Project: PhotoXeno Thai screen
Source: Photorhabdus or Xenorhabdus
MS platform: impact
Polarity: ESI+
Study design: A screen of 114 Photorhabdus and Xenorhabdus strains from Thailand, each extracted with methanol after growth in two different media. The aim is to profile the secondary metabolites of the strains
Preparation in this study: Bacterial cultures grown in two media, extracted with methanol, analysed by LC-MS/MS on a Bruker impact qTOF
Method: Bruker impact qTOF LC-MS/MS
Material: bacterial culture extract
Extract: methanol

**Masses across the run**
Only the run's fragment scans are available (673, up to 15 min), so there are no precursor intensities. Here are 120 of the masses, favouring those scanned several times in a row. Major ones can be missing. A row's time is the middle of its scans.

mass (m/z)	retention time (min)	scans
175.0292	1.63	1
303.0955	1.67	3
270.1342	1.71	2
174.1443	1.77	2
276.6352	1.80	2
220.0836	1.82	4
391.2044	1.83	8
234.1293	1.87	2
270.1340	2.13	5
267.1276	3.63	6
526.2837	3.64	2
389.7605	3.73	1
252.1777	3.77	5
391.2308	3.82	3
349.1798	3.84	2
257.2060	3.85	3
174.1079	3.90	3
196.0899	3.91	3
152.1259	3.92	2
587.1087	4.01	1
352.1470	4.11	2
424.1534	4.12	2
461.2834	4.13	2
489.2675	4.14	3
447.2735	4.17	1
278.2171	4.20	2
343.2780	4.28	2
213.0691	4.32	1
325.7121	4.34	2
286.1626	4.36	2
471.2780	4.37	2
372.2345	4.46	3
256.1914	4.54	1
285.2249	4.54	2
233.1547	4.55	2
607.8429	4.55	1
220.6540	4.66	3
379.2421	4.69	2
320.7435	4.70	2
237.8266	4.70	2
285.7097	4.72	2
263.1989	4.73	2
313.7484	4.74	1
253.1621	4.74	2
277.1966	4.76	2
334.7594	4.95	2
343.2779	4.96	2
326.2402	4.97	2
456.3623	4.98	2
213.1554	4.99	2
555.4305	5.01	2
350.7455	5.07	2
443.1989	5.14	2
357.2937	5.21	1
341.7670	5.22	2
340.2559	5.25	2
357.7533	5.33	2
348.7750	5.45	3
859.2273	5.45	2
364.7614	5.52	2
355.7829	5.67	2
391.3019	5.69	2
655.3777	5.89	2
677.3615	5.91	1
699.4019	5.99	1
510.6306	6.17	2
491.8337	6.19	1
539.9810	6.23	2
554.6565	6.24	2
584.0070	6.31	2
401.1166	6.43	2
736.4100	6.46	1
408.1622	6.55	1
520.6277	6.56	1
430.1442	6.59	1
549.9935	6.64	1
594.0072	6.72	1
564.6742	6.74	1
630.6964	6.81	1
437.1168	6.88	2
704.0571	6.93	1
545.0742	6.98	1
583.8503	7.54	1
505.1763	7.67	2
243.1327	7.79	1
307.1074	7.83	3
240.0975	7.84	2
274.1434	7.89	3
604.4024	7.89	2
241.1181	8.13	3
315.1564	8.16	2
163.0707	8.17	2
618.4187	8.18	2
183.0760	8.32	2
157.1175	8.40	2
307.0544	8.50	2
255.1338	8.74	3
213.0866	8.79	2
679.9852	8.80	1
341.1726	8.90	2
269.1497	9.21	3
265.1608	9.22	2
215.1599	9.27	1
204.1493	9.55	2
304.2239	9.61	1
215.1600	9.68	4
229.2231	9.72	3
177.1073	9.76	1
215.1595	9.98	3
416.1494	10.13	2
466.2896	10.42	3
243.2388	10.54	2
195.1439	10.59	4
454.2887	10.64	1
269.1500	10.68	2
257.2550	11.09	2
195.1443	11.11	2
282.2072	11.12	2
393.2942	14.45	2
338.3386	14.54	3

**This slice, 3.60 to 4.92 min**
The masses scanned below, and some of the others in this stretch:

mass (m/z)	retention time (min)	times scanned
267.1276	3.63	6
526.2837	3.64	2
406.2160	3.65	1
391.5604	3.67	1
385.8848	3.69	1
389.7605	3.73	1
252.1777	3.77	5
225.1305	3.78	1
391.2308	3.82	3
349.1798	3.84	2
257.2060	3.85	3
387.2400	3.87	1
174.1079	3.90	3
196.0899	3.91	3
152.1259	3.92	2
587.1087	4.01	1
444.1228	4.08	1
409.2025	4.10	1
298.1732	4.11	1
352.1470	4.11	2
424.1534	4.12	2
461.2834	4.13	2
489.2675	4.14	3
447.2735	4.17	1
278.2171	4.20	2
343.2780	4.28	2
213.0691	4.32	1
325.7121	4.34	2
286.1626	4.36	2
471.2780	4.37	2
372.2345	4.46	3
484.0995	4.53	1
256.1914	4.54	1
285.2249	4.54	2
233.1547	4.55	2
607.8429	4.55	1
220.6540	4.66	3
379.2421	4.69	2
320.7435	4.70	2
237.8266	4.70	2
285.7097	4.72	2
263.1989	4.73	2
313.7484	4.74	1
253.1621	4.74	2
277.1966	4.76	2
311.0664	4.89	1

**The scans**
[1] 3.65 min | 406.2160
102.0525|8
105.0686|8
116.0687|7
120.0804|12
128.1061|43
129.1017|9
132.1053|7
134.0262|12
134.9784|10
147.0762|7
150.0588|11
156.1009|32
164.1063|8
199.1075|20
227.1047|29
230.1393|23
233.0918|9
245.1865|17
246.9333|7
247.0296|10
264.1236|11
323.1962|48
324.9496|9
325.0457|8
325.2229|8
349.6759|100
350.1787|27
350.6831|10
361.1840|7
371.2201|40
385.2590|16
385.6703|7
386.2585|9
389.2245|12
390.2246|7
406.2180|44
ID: By mass alone: 116.0687 C5H10NO2+, 102.0525 C4H8NO2+.

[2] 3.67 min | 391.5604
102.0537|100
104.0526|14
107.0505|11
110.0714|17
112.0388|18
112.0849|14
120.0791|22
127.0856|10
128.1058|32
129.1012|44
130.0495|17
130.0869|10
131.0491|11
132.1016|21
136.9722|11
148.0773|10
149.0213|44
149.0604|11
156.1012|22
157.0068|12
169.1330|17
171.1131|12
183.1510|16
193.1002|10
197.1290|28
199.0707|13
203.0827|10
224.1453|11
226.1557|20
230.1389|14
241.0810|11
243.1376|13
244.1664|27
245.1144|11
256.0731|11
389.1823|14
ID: By mass alone: 102.0537 C4H8NO2+.

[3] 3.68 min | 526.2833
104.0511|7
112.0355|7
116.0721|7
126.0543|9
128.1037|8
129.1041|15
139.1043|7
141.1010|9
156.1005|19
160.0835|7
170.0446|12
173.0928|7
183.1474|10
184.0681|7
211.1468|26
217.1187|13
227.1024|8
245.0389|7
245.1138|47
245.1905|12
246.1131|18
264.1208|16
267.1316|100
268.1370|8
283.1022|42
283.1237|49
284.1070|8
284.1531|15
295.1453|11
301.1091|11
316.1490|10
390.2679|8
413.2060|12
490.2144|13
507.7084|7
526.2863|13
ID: Ion C24H40N5O8+, likely [M+H]+ of C24H39N5O8; structure open. Likely class: Polypeptides. A better scan would help confirm this.
Peaks:
  526.2863 C24H40N5O8+ precursor
  413.2060 C23H29N2O5+
  390.2679 C17H36N5O5+ loss of C7H4O3
  301.1091 C11H17N4O6+
  295.1453 C11H23N2O7+
  284.1531 C8H22N5O6+
  283.1022 C11H15N4O5+
  267.1316 C13H19N2O4+
  246.1131 C14H16NO3+
  245.1905 C17H25O+
  227.1024 C10H15N2O4+
  211.1468 C16H19+
  183.1474 C10H19N2O+
  173.0928 C7H13N2O3+
  156.1005 C8H14NO2+
  141.1010 C7H13N2O+
  126.0543 C6H8NO2+

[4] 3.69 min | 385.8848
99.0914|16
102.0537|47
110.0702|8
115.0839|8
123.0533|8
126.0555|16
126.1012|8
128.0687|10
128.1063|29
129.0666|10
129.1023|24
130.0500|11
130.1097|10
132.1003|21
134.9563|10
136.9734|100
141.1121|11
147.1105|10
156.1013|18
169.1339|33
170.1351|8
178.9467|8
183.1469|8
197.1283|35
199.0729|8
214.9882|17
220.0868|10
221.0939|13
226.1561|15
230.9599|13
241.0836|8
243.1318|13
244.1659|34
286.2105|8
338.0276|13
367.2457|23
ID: By mass alone: 147.1105 C6H15N2O2+, 102.0537 C4H8NO2+, 99.0914 C5H11N2+.

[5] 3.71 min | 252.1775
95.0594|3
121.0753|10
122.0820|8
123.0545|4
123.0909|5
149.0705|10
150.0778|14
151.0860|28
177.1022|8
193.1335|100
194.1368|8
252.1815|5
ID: Tentative composition C12H22N5O+. A better scan would help confirm this.
Ranked candidates for C12H21N5O [M+H]+:
  CC(C)C1C(=O)C(CCCNC(=N)N)=NC=C1N 0.10
  CCC(C)c1ncc(CCCNC(=N)N)[nH]c1=O (in silico) 0.04
  Arglecin, CC(C)Cc1ncc(CCCNC(=N)N)[nH]c1=O 0.03
  none of these 0.83
Peaks:
  252.1815 C12H22N5O+ precursor
  193.1335 C11H17N2O+ loss of CH5N3
  151.0860 C8H11N2O+ loss of C4H11N3
  149.0705 C8H9N2O+ loss of C4H13N3
  123.0909 C7H11N2+ loss of C5H11N3O
  123.0545 C6H7N2O+ loss of C6H15N3
  121.0753 C7H9N2+ loss of C5H13N3O

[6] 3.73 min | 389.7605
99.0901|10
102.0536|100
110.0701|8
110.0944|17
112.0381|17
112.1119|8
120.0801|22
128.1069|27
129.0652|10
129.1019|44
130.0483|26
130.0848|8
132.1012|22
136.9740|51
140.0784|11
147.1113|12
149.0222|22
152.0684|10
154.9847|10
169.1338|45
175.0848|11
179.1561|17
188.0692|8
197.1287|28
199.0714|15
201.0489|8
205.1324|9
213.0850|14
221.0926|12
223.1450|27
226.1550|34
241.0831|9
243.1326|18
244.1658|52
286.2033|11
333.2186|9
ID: By mass alone: 112.1119 C7H14N+, 102.0536 C4H8NO2+, 99.0901 C5H11N2+.

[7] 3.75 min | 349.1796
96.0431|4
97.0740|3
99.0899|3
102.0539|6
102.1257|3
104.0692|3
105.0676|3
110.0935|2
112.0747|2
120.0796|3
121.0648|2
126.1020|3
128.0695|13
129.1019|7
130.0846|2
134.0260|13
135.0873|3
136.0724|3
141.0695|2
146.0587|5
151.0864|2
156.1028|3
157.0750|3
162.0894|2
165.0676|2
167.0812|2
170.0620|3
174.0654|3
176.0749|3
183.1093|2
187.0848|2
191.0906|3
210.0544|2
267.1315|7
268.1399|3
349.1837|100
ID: By mass alone: 156.1028 C8H14NO2+, 104.0692 C4H10NO2+, 102.1257 C6H16N+, 102.0539 C4H8NO2+, 99.0899 C5H11N2+.

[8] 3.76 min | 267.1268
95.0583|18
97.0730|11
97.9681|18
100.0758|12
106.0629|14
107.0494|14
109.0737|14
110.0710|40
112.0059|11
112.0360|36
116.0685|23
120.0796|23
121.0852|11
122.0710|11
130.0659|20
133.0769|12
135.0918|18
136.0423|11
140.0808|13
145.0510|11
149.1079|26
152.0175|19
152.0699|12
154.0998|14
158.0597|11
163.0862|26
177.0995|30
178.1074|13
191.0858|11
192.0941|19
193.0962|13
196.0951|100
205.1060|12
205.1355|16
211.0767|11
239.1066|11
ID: Losses from the precursor: C2H5NO2 to 192.0941. By mass alone: 116.0685 C5H10NO2+.

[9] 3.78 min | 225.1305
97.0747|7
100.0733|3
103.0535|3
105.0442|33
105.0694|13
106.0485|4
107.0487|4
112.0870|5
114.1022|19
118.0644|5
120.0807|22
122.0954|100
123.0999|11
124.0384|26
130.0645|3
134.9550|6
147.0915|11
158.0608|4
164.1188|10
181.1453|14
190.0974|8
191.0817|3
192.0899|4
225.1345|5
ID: Tentative composition C10H17N4O2+. This spectrum alone may not be enough to confirm it.
Peaks:
  225.1345 C10H17N4O2+ precursor
  190.0974 C10H12N3O+ loss of H2O + NH3
  181.1453 C9H17N4+ loss of CO2
  164.1188 C9H14N3+ loss of CH3NO2
  147.0915 C9H11N2+ loss of CH6N2O2
  124.0384 C6H6NO2+ loss of C4H11N3
  122.0954 C8H12N+ loss of C2H5N3O2
  120.0807 C8H10N+ loss of C2H7N3O2
  118.0644 C8H8N+ loss of C2H9N3O2
  114.1022 C5H12N3+ loss of C5H5NO2
  112.0870 C5H10N3+ loss of C5H7NO2
  105.0694 C8H9+ loss of C2H8N4O2
  105.0442 C6H5N2+ loss of C4H12N2O2
  97.0747 C5H9N2+ loss of C5H8N2O2

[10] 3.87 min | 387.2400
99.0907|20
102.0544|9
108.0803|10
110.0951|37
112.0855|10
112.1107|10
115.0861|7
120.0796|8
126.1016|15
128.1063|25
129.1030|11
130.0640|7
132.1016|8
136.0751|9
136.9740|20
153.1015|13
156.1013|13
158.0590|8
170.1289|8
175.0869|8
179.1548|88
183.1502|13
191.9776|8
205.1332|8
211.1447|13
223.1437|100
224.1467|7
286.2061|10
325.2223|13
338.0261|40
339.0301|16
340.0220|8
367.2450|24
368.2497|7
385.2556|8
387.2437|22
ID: By mass alone: 129.1030 C6H13N2O+, 115.0861 C5H11N2O+, 112.1107 C7H14N+, 102.0544 C4H8NO2+, 99.0907 C5H11N2+.

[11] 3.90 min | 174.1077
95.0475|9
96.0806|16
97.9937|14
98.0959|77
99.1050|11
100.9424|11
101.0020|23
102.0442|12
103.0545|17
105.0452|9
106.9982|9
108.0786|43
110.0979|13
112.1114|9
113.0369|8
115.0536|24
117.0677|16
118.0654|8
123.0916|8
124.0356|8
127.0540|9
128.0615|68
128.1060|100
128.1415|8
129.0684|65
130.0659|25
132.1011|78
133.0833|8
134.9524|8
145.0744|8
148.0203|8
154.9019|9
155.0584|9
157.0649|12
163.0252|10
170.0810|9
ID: No confident match or formula.

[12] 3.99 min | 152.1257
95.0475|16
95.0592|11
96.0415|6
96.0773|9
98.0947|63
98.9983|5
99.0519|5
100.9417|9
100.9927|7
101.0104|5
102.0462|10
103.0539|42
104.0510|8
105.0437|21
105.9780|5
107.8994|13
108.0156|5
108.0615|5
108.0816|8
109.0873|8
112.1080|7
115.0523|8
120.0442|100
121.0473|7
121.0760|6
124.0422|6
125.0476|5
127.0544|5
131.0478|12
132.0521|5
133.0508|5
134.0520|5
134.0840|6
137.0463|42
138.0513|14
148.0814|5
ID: Losses from the precursor: 3 H2O to 98.0947.

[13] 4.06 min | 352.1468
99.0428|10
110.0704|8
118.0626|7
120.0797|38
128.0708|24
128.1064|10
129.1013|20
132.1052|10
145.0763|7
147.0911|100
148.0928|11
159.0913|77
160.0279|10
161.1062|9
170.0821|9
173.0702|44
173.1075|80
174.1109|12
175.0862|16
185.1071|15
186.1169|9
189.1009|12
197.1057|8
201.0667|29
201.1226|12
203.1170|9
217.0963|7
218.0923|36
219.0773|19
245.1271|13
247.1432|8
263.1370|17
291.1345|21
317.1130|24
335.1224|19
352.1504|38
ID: Tentatively Cc1cc2nc(C(N)=O)c(=O)n(CC(O)C(O)C(O)CO)c2cc1C (C16H21N3O6, [M+H]+).
Ranked candidates for C16H21N3O6 [M+H]+:
  Cc1cc2nc(C(N)=O)c(=O)n(CC(O)C(O)C(O)CO)c2cc1C 0.59
  Cc1ccc2nc(C(N)=O)c(=O)n(CC(O)C(O)C(O)CO)c2c1C 0.08
  none of these 0.33
Peaks:
  352.1504 C16H22N3O6+ precursor
  335.1224 C16H19N2O6+ loss of NH3
  317.1130 C16H17N2O5+ loss of H2O + NH3
  291.1345 C15H19N2O4+ loss of CH3NO2
  263.1370 C14H19N2O3+ loss of C2H3NO3
  247.1432 C14H19N2O2+ loss of C2H3NO4
  245.1271 C14H17N2O2+ loss of C2H5NO4
  218.0923 C11H12N3O2+ loss of C5H10O4
  217.0963 C12H13N2O2+ loss of C4H9NO4
  203.1170 C12H15N2O+ loss of C4H7NO5
  201.1226 C9H17N2O3+ loss of C7H5NO3
  201.0667 C11H9N2O2+ loss of C5H13NO4
  197.1057 C13H13N2+ loss of C3H9NO6
  189.1009 C11H13N2O+ loss of C5H9NO5
  185.1071 C12H13N2+ loss of C4H9NO6
  175.0862 C10H11N2O+ loss of C6H11NO5
  173.1075 C11H13N2+ loss of C5H9NO6
  173.0702 C10H9N2O+ loss of C6H13NO5
  161.1062 C10H13N2+ loss of C6H9NO6
  159.0913 C10H11N2+ loss of C6H11NO6
  147.0911 C9H11N2+
  145.0763 C9H9N2+
  129.1013 C6H13N2O+
  128.1064 C7H14NO+
  128.0708 C6H10NO2+
  120.0797 C8H10N+
  110.0704 C5H8N3+
  99.0428 C5H7O2+

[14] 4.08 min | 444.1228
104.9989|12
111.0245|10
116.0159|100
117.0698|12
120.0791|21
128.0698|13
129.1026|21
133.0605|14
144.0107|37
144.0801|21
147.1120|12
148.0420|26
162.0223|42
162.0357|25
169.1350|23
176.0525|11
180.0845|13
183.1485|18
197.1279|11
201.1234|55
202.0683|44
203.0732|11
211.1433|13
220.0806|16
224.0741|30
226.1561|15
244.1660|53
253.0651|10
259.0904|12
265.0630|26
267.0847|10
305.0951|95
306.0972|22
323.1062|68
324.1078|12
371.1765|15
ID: Tentative composition C18H26N3O6S2+.
Peaks:
  211.1433 C11H19N2O2+
  201.1234 C9H17N2O3+
  197.1279 C10H17N2O2+
  183.1485 C10H19N2O+
  162.0357 C9H8NS+
  162.0223 C5H8NO3S+
  148.0420 C5H10NO2S+
  147.1120 C6H15N2O2+
  144.0801 C10H10N+
  144.0107 C5H6NO2S+
  133.0605 C4H9N2O3+
  129.1026 C6H13N2O+
  128.0698 C6H10NO2+
  120.0791 C8H10N+
  117.0698 C9H9+
  116.0159 C4H6NOS+
  111.0245 C6H7S+
  104.9989 C3H5O2S+

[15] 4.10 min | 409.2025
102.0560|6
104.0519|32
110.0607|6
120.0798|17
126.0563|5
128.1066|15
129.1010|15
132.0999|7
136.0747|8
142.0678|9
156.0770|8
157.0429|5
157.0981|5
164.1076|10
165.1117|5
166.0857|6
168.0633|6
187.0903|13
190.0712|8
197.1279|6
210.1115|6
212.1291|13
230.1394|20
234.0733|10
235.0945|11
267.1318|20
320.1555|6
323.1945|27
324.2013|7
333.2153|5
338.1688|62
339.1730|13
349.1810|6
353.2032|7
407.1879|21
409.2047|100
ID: Formula candidates: C20H27F2N4O3+, score 0.09. Losses from the precursor: C2H4O2 to 349.1810. By mass alone: 102.0560 C4H8NO2+.

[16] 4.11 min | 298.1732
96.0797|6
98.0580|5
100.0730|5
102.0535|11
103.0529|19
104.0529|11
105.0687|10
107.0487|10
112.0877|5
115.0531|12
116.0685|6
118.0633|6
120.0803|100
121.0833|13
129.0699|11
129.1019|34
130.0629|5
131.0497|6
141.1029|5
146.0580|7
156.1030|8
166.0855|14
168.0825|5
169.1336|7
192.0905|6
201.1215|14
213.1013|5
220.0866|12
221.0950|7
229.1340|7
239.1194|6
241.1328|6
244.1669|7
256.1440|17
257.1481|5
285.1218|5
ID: Formula candidates: C14H24N3O4+, score 0.24. By mass alone: 116.0685 C5H10NO2+, 102.0535 C4H8NO2+.

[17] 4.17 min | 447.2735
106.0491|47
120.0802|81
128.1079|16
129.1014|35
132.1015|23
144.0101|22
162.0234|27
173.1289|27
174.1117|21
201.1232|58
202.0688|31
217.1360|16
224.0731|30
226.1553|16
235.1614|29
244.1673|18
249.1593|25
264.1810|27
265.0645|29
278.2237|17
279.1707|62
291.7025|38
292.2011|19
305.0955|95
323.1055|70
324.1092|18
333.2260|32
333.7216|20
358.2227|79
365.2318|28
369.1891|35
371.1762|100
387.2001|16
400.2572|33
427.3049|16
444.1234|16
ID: By mass alone: 128.1079 C7H14NO+.

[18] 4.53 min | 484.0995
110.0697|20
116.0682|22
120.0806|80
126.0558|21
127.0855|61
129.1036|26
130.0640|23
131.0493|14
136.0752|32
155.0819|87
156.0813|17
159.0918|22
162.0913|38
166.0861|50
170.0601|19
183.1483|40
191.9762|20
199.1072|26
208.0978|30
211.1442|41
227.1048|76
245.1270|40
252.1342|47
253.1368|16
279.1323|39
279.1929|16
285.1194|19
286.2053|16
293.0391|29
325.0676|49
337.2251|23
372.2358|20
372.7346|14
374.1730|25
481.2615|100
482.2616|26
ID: By mass alone: 126.0558 C6H8NO2+, 120.0806 C8H10N+, 116.0682 C5H10NO2+. Commonly read as 120.0806 (phenylalanine immonium), though other structures fit.

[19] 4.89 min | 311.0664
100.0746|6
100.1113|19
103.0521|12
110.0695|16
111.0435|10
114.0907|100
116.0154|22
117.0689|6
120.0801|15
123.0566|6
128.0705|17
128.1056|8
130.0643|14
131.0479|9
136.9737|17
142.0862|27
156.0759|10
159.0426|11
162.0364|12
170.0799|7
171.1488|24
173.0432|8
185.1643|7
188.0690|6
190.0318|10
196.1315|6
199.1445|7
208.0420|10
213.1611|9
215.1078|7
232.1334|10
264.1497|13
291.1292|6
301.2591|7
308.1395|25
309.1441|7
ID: Formula candidates: C13H15N2O5S+, score 0.14. By mass alone: 100.1113 C6H14N+.

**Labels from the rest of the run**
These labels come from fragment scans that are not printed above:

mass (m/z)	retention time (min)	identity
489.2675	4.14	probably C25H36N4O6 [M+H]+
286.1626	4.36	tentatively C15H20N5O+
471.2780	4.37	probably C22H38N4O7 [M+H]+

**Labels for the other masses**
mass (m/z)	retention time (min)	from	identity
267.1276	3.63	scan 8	unknown
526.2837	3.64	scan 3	probably C24H39N5O8 [M+H]+
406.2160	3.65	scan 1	unknown
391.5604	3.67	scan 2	unknown
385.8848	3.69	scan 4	unknown
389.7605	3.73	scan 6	unknown
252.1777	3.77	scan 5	tentatively C12H22N5O+
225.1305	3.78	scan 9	tentatively C10H17N4O2+
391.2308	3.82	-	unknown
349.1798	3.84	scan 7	unknown
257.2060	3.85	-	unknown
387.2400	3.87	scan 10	unknown
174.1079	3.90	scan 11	unknown
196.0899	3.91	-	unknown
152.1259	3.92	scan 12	unknown
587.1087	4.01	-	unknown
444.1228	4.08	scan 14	tentatively C18H26N3O6S2+
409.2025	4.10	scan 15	unknown
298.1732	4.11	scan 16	unknown
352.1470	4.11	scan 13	tentatively Cc1cc2nc(C(N)=O)c(=O)n(CC(O)C(O)C(O)CO)c2cc1C, C16H21N3O6 [M+H]+
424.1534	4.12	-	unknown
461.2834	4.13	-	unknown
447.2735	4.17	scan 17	unknown
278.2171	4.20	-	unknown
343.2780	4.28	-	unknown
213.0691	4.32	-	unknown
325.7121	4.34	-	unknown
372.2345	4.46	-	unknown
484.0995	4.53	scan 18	unknown
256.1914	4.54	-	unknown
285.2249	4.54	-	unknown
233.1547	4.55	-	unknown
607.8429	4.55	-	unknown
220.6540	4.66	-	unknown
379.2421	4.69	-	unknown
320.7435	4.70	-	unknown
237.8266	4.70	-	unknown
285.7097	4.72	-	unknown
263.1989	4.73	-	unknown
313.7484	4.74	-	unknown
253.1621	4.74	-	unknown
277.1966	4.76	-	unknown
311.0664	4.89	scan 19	unknown